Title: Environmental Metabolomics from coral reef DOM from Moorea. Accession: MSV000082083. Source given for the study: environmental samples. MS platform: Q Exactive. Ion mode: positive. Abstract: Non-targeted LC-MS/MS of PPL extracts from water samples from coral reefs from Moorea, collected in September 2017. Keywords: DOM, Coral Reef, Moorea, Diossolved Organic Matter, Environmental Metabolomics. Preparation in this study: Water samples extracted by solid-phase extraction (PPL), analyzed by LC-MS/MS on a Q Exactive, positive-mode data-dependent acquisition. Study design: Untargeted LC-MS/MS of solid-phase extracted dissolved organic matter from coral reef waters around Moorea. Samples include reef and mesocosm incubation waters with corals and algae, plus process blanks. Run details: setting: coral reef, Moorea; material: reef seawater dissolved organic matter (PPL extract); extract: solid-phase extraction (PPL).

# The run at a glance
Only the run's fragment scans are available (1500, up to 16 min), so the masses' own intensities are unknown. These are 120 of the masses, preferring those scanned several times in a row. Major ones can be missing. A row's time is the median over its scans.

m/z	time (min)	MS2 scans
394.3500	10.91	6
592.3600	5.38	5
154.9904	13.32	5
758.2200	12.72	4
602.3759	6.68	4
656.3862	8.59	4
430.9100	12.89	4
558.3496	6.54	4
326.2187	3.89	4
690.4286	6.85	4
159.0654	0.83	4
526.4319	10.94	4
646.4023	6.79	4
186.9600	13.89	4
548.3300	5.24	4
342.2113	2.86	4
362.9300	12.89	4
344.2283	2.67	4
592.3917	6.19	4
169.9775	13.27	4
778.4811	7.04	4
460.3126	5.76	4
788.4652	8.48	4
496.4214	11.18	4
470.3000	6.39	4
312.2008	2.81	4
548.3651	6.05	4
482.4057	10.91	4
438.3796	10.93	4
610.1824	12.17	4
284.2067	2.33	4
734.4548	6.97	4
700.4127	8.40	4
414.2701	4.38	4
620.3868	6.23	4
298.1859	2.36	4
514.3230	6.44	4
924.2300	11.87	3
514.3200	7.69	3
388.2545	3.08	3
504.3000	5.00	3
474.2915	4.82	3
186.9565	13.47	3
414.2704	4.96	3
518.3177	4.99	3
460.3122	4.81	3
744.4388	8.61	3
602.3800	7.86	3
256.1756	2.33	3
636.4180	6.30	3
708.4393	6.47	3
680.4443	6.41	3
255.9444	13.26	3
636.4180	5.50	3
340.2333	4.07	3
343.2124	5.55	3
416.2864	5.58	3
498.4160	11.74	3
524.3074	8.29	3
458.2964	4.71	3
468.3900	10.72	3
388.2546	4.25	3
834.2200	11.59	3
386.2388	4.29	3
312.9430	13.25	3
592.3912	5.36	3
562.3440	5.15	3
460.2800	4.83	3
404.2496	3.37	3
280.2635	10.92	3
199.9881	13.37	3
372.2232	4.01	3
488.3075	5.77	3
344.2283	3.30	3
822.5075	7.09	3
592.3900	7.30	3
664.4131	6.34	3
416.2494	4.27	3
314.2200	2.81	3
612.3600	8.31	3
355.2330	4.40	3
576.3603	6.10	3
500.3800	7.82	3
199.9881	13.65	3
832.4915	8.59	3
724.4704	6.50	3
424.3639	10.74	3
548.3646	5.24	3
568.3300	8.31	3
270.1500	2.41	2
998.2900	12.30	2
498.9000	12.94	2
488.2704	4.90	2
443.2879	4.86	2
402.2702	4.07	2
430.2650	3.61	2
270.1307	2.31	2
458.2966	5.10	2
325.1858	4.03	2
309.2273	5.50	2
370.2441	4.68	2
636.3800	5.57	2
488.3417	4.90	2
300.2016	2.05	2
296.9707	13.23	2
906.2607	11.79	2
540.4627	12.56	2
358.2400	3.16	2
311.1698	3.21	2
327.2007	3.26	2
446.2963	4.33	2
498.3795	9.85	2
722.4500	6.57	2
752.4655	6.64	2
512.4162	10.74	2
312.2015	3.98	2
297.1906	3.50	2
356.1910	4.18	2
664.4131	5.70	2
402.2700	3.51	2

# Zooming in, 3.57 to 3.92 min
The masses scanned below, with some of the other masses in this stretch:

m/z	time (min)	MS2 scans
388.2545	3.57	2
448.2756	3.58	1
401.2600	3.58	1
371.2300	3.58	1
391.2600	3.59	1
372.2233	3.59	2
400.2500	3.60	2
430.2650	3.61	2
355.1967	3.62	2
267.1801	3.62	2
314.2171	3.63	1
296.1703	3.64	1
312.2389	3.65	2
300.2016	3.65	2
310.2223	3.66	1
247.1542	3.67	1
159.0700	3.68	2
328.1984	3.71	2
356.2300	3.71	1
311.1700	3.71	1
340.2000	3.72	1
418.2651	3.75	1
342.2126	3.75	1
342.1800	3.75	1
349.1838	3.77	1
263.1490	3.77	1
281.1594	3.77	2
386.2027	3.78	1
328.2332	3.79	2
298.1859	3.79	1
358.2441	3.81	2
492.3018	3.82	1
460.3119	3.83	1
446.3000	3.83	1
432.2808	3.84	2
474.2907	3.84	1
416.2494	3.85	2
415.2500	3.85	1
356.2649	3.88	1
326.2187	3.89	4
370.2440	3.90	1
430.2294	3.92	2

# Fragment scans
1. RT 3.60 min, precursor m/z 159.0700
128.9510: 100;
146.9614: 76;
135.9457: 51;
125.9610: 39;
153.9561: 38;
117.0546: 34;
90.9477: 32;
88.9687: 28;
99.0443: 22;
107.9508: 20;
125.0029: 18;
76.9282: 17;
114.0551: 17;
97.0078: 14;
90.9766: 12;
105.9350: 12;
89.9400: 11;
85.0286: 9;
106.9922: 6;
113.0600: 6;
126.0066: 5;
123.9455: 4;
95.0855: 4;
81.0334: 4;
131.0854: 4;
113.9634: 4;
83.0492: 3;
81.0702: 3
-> Likely inorganic or metal-containing ion. This scan alone may not settle the call.

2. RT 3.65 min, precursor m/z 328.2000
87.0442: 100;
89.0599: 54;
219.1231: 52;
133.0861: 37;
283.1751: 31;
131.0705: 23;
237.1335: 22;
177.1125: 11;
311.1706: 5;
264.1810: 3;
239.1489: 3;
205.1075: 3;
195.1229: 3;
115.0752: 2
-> Small ions: 89.0599 C4H9O2+, 87.0442 C4H7O2+. Possible markers: 89.0599 (polyethylene glycol unit). No confident formula. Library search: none.

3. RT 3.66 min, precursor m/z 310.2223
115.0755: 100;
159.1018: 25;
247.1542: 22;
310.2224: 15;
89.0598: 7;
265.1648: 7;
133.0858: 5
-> Tentative composition C14H32NO6+. Another ion of the same compound would help confirm this.
Peaks:
  89.0598 = C4H9O2+
  115.0755 = C6H11O2+
  159.1018 = C8H15O3+
  247.1542 = C12H23O5+
  265.1648 = C12H25O6+ loss of C2H7N
  310.2224 = precursor

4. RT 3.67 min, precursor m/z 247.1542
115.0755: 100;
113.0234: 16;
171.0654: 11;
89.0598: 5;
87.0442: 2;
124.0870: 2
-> Ion C12H23O5+, likely [M+H]+ of C12H22O5; structure open.
Peaks:
  89.0598 = C4H9O2+ loss of C8H14O3
  113.0234 = C5H5O3+
  115.0755 = C6H11O2+ loss of C6H12O3

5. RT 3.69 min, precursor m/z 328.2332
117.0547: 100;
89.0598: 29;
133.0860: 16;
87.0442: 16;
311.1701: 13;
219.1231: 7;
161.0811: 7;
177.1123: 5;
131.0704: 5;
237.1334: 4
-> Tentative composition C14H34NO7+.
Peaks:
  87.0442 = C4H7O2+
  89.0598 = C4H9O2+
  117.0547 = C5H9O3+
  131.0704 = C6H11O3+
  161.0811 = C7H13O4+

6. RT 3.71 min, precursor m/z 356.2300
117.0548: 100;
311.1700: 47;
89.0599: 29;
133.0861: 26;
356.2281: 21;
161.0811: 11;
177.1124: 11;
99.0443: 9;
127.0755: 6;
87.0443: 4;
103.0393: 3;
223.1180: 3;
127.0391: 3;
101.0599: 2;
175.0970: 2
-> Ion C15H34NO8+, likely [M+NH4]+ of C15H30O8; structure open.
Peaks:
  87.0443 = C4H7O2+
  89.0599 = C4H9O2+
  99.0443 = C5H7O2+
  117.0548 = C5H9O3+
  127.0755 = C7H11O2+
  161.0811 = C7H13O4+
  311.1700 = C13H27O8+ loss of C2H7N
  356.2281 = precursor

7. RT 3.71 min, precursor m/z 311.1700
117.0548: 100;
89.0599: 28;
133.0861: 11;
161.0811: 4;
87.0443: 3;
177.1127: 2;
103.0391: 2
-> The ion is C13H27O8+. Likely class: Carboxylic acids and derivatives.
Peaks:
  89.0599 = C4H9O2+
  117.0548 = C5H9O3+ loss of C8H18O5

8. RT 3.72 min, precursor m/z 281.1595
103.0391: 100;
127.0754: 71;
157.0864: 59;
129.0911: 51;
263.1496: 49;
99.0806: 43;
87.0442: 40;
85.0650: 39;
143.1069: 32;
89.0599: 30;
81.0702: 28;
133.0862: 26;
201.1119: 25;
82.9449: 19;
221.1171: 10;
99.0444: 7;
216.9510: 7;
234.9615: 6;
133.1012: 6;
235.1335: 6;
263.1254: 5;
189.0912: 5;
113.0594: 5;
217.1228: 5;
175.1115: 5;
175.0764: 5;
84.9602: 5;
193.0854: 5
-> The ion is C12H25O7+.
Peaks:
  81.0702 = C6H9+
  85.0650 = C5H9O+ loss of C7H16O6
  87.0442 = C4H7O2+ loss of C8H18O5
  89.0599 = C4H9O2+ loss of C8H16O5
  99.0444 = C5H7O2+
  99.0806 = C6H11O+ loss of C6H14O6
  103.0391 = C4H7O3+ loss of C8H18O4
  113.0594 = C6H9O2+
  127.0754 = C7H11O2+
  129.0911 = C7H13O2+ loss of C5H12O5
  143.1069 = C8H15O2+ loss of C4H10O5
  193.0854 = C11H13O3+
  201.1119 = C10H17O4+
  263.1496 = C12H23O6+ loss of H2O

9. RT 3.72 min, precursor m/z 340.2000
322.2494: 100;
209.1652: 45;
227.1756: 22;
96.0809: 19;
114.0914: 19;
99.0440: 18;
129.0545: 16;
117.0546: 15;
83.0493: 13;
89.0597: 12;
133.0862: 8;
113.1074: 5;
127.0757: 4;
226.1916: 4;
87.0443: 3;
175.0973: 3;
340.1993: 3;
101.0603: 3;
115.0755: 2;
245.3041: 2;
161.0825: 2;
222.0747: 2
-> Small ions: 129.0545 C6H9O3+, 117.0546 C5H9O3+, 114.0914 C6H12NO+, 99.0440 C5H7O2+, 96.0809 C6H10N+, 89.0597 C4H9O2+, 83.0493 C5H7O+. No confident formula. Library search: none.

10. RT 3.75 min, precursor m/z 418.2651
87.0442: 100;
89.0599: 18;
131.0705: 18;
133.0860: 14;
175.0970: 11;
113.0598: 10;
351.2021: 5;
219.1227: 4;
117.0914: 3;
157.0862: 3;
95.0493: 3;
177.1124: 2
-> Tentatively COC(O)COCCOCCOCCOCCOCCOCCOCCO or a related isomer (C17H36O10, [M+NH4]+).
Peaks:
  87.0442 = C4H7O2+
  89.0599 = C4H9O2+
  113.0598 = C6H9O2+
  131.0705 = C6H11O3+
  175.0970 = C8H15O4+
  219.1227 = C10H19O5+
  351.2021 = C16H31O8+
Structure candidates for C17H36O10 [M+NH4]+, most likely first:
  0.17 COC(O)COCCOCCOCCOCCOCCOCCOCCO
  0.83 not listed

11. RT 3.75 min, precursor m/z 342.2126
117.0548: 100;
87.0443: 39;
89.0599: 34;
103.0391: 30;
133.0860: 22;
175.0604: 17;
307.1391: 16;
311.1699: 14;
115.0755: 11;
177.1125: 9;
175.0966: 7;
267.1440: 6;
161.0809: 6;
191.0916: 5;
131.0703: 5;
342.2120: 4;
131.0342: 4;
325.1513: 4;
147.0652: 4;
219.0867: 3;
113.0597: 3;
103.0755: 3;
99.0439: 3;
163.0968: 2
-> Ion C14H32NO8+, likely [M+NH4]+ of C14H28O8; structure open.
Peaks:
  87.0443 = C4H7O2+
  89.0599 = C4H9O2+
  103.0391 = C4H7O3+
  115.0755 = C6H11O2+
  117.0548 = C5H9O3+
  131.0342 = C5H7O4+
  131.0703 = C6H11O3+
  161.0809 = C7H13O4+
  175.0604 = C7H11O5+
  175.0966 = C8H15O4+
  267.1440 = C11H23O7+ loss of C3H9NO
  311.1699 = C13H27O8+ loss of CH5N
  342.2120 = precursor
Structure candidates for C14H28O8 [M+NH4]+, most likely first:
  0.11 COC(=O)CCOCCOCCOCCOCCOCCO
  0.05 formylmethyl hexaethylene glycol, O=CCOCCOCCOCCOCCOCCOCCO
  0.84 not listed

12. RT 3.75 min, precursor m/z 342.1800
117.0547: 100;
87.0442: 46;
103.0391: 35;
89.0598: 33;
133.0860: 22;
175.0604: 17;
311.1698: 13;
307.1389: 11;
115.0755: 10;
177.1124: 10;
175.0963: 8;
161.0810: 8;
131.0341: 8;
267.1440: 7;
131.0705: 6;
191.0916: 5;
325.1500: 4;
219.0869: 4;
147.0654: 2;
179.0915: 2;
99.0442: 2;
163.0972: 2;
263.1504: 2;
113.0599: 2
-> Small ions: 161.0810 C7H13O4+, 131.0705 C6H11O3+, 131.0341 C5H7O4+, 117.0547 C5H9O3+, 115.0755 C6H11O2+, 103.0391 C4H7O3+, 89.0598 C4H9O2+, 87.0442 C4H7O2+. Possible markers: 89.0598 (polyethylene glycol unit). No confident formula. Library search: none.

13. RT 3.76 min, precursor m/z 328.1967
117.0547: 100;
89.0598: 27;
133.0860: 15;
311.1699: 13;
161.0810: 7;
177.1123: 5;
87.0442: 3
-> [M+NH4]+ of C13H26O8, probably COC(=O)COCCOCCOCCOCCOCCO. Likely class: Carboxylic acids and derivatives.
Peaks:
  89.0598 = C4H9O2+ from *CCOCCO
  117.0547 = C5H9O3+
  161.0810 = C7H13O4+
  311.1699 = C13H27O8+ loss of NH3
Structure candidates for C13H26O8 [M+NH4]+, most likely first:
  0.73 COC(=O)COCCOCCOCCOCCOCCO
  0.27 not listed

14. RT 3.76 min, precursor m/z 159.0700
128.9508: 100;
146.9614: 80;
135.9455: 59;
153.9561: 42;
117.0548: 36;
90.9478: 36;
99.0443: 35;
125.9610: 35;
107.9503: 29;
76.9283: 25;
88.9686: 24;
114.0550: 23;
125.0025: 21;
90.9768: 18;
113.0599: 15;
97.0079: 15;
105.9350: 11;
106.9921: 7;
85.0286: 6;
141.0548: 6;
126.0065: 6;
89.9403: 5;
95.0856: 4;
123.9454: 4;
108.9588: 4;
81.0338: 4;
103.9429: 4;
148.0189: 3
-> Likely inorganic or metal-containing ion. This scan alone may not settle the call.

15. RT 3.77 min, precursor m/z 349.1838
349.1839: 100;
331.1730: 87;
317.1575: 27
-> Ion C14H30NaO8+, likely [M+Na]+ of C14H30O8; structure open. Likely class: Organooxygen compounds. Another ion of the same compound would help confirm this.
Peaks:
  317.1575 = C13H26NaO7+ loss of CH4O
  331.1730 = C14H28NaO7+ loss of H2O
  349.1839 = precursor

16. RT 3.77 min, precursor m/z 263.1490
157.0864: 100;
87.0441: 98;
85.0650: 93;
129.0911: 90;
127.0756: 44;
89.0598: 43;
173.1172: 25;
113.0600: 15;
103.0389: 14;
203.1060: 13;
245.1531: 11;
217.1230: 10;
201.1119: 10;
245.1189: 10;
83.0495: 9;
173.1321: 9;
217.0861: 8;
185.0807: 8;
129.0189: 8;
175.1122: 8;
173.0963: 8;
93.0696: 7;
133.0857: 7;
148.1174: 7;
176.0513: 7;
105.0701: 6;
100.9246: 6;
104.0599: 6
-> Ion C12H23O6+, likely [M+H]+ of C12H22O6; structure open.
Peaks:
  83.0495 = C5H7O+ loss of C7H16O5
  85.0650 = C5H9O+ loss of C7H14O5
  87.0441 = C4H7O2+ loss of C8H16O4
  89.0598 = C4H9O2+ loss of C8H14O4
  93.0696 = C7H9+
  103.0389 = C4H7O3+ loss of C8H16O3
  105.0701 = C8H9+
  113.0600 = C6H9O2+ loss of C6H14O4
  127.0756 = C7H11O2+ loss of C5H12O4
  129.0189 = C5H5O4+
  129.0911 = C7H13O2+ loss of C5H10O4
  157.0864 = C8H13O3+ loss of C4H10O3
  173.0963 = C12H13O+
  173.1172 = C9H17O3+ loss of C3H6O3
  185.0807 = C9H13O4+
  201.1119 = C10H17O4+ loss of C2H6O2

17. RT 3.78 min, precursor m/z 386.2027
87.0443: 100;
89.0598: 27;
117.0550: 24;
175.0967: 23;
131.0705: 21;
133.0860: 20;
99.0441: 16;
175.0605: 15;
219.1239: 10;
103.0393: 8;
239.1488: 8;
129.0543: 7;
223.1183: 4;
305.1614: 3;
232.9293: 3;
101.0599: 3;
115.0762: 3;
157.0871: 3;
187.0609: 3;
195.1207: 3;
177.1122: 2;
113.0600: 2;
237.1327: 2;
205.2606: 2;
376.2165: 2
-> Tentative composition C15H32NO10+.
Peaks:
  87.0443 = C4H7O2+
  89.0598 = C4H9O2+
  99.0441 = C5H7O2+
  103.0393 = C4H7O3+
  117.0550 = C5H9O3+
  129.0543 = C6H9O3+
  131.0705 = C6H11O3+
  175.0605 = C7H11O5+
  175.0967 = C8H15O4+
  219.1239 = C10H19O5+ loss of C5H13NO5
  239.1488 = C10H23O6+ loss of C5H9NO4

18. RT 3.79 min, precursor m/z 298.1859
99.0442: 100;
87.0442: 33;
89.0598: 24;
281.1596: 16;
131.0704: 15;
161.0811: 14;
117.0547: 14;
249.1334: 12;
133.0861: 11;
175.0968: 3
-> Ion C12H28NO7+, likely [M+NH4]+ of C12H24O7; structure open.
Peaks:
  87.0442 = C4H7O2+
  89.0598 = C4H9O2+
  99.0442 = C5H7O2+
  117.0547 = C5H9O3+
  131.0704 = C6H11O3+
  161.0811 = C7H13O4+
  249.1334 = C11H21O6+
  281.1596 = C12H25O7+ loss of NH3

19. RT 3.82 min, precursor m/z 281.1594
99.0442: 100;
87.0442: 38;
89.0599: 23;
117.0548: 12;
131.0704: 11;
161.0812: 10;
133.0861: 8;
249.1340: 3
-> Comes out with scan 18, and together they fit one molecule, C12H24O7, as [M+NH4]+ there and [M+H]+ here. The ion is then C12H25O7+.
Peaks:
  87.0442 = C4H7O2+ loss of C8H18O5
  89.0599 = C4H9O2+ loss of C8H16O5
  99.0442 = C5H7O2+
  117.0548 = C5H9O3+ loss of C7H16O4
  131.0704 = C6H11O3+ loss of C6H14O4
  161.0812 = C7H13O4+ loss of C5H12O3

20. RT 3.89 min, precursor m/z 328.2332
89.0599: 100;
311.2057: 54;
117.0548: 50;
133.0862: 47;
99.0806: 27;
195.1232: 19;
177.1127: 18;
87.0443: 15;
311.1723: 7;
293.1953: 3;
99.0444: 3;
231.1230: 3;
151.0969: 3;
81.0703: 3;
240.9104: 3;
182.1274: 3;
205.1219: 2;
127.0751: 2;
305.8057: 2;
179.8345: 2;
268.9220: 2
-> Ion C14H34NO7+, likely [M+NH4]+ of C14H30O7; structure open.
Peaks:
  87.0443 = C4H7O2+
  89.0599 = C4H9O2+
  99.0806 = C6H11O+
  117.0548 = C5H9O3+
  195.1232 = C8H19O5+ loss of C6H15NO2

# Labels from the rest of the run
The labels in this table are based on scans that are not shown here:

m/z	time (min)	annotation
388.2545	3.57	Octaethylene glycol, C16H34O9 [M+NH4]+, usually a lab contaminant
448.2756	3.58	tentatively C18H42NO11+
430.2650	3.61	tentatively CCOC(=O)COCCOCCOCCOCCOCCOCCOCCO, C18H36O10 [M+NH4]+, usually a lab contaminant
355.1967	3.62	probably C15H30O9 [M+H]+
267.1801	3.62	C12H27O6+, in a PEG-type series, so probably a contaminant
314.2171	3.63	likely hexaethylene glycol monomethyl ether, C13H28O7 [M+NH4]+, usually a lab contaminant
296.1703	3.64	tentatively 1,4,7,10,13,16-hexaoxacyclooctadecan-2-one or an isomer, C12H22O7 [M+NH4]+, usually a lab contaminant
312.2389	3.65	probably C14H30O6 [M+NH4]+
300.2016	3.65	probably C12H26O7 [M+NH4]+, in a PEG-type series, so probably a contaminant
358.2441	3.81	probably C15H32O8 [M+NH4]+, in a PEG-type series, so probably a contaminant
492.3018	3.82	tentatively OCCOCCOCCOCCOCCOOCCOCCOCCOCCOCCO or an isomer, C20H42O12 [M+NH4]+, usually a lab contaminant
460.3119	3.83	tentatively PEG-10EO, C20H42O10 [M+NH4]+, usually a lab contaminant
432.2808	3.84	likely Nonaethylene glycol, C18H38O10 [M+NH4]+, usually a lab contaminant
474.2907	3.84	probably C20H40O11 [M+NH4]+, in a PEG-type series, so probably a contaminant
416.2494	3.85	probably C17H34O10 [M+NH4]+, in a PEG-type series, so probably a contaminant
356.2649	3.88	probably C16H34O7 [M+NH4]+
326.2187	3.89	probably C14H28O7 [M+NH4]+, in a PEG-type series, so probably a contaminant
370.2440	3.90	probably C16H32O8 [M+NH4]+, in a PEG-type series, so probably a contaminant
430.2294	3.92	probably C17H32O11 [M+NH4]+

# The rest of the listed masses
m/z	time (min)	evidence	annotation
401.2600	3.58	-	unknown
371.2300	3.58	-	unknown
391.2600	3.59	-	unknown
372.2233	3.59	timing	probably [M+NH4]+ of the molecule that gives 355.1967 (C15H30O9)
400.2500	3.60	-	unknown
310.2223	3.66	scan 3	tentatively C14H32NO6+
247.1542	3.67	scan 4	probably C12H22O5 [M+H]+
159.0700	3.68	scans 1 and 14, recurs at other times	probably an inorganic or metal-containing ion (perhaps background, or a peak's tail)
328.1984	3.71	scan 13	likely COC(=O)COCCOCCOCCOCCOCCO, C13H26O8 [M+NH4]+, usually a lab contaminant
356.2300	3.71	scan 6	probably C15H30O8 [M+NH4]+
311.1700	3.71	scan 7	C13H27O8+
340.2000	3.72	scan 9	unknown
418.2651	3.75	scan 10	tentatively COC(O)COCCOCCOCCOCCOCCOCCOCCO or an isomer, C17H36O10 [M+NH4]+, usually a lab contaminant
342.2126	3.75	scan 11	probably C14H28O8 [M+NH4]+, in a PEG-type series, so probably a contaminant
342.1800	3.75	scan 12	unknown
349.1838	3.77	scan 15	probably C14H30O8 [M+Na]+
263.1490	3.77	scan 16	probably C12H22O6 [M+H]+
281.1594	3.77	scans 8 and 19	probably C12H24O7 [M+H]+, in a PEG-type series, so probably a contaminant
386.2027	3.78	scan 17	tentatively C15H32NO10+
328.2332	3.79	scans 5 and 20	probably C14H30O7 [M+NH4]+, in a PEG-type series, so probably a contaminant
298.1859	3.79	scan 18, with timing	probably [M+NH4]+ of the molecule that gives 281.1594 (C12H24O7), in a PEG-type series, so probably a contaminant
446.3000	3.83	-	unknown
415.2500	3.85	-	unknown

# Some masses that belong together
- At 3.62 min, 2 masses probably come from one molecule, C15H30O9: 355.1967 [M+H]+ and 372.2233 [M+NH4]+.
- At 3.77 min, 2 masses probably come from one molecule, C12H24O7, in a PEG-type series, so probably a contaminant: 281.1594 [M+H]+ and 298.1859 [M+NH4]+.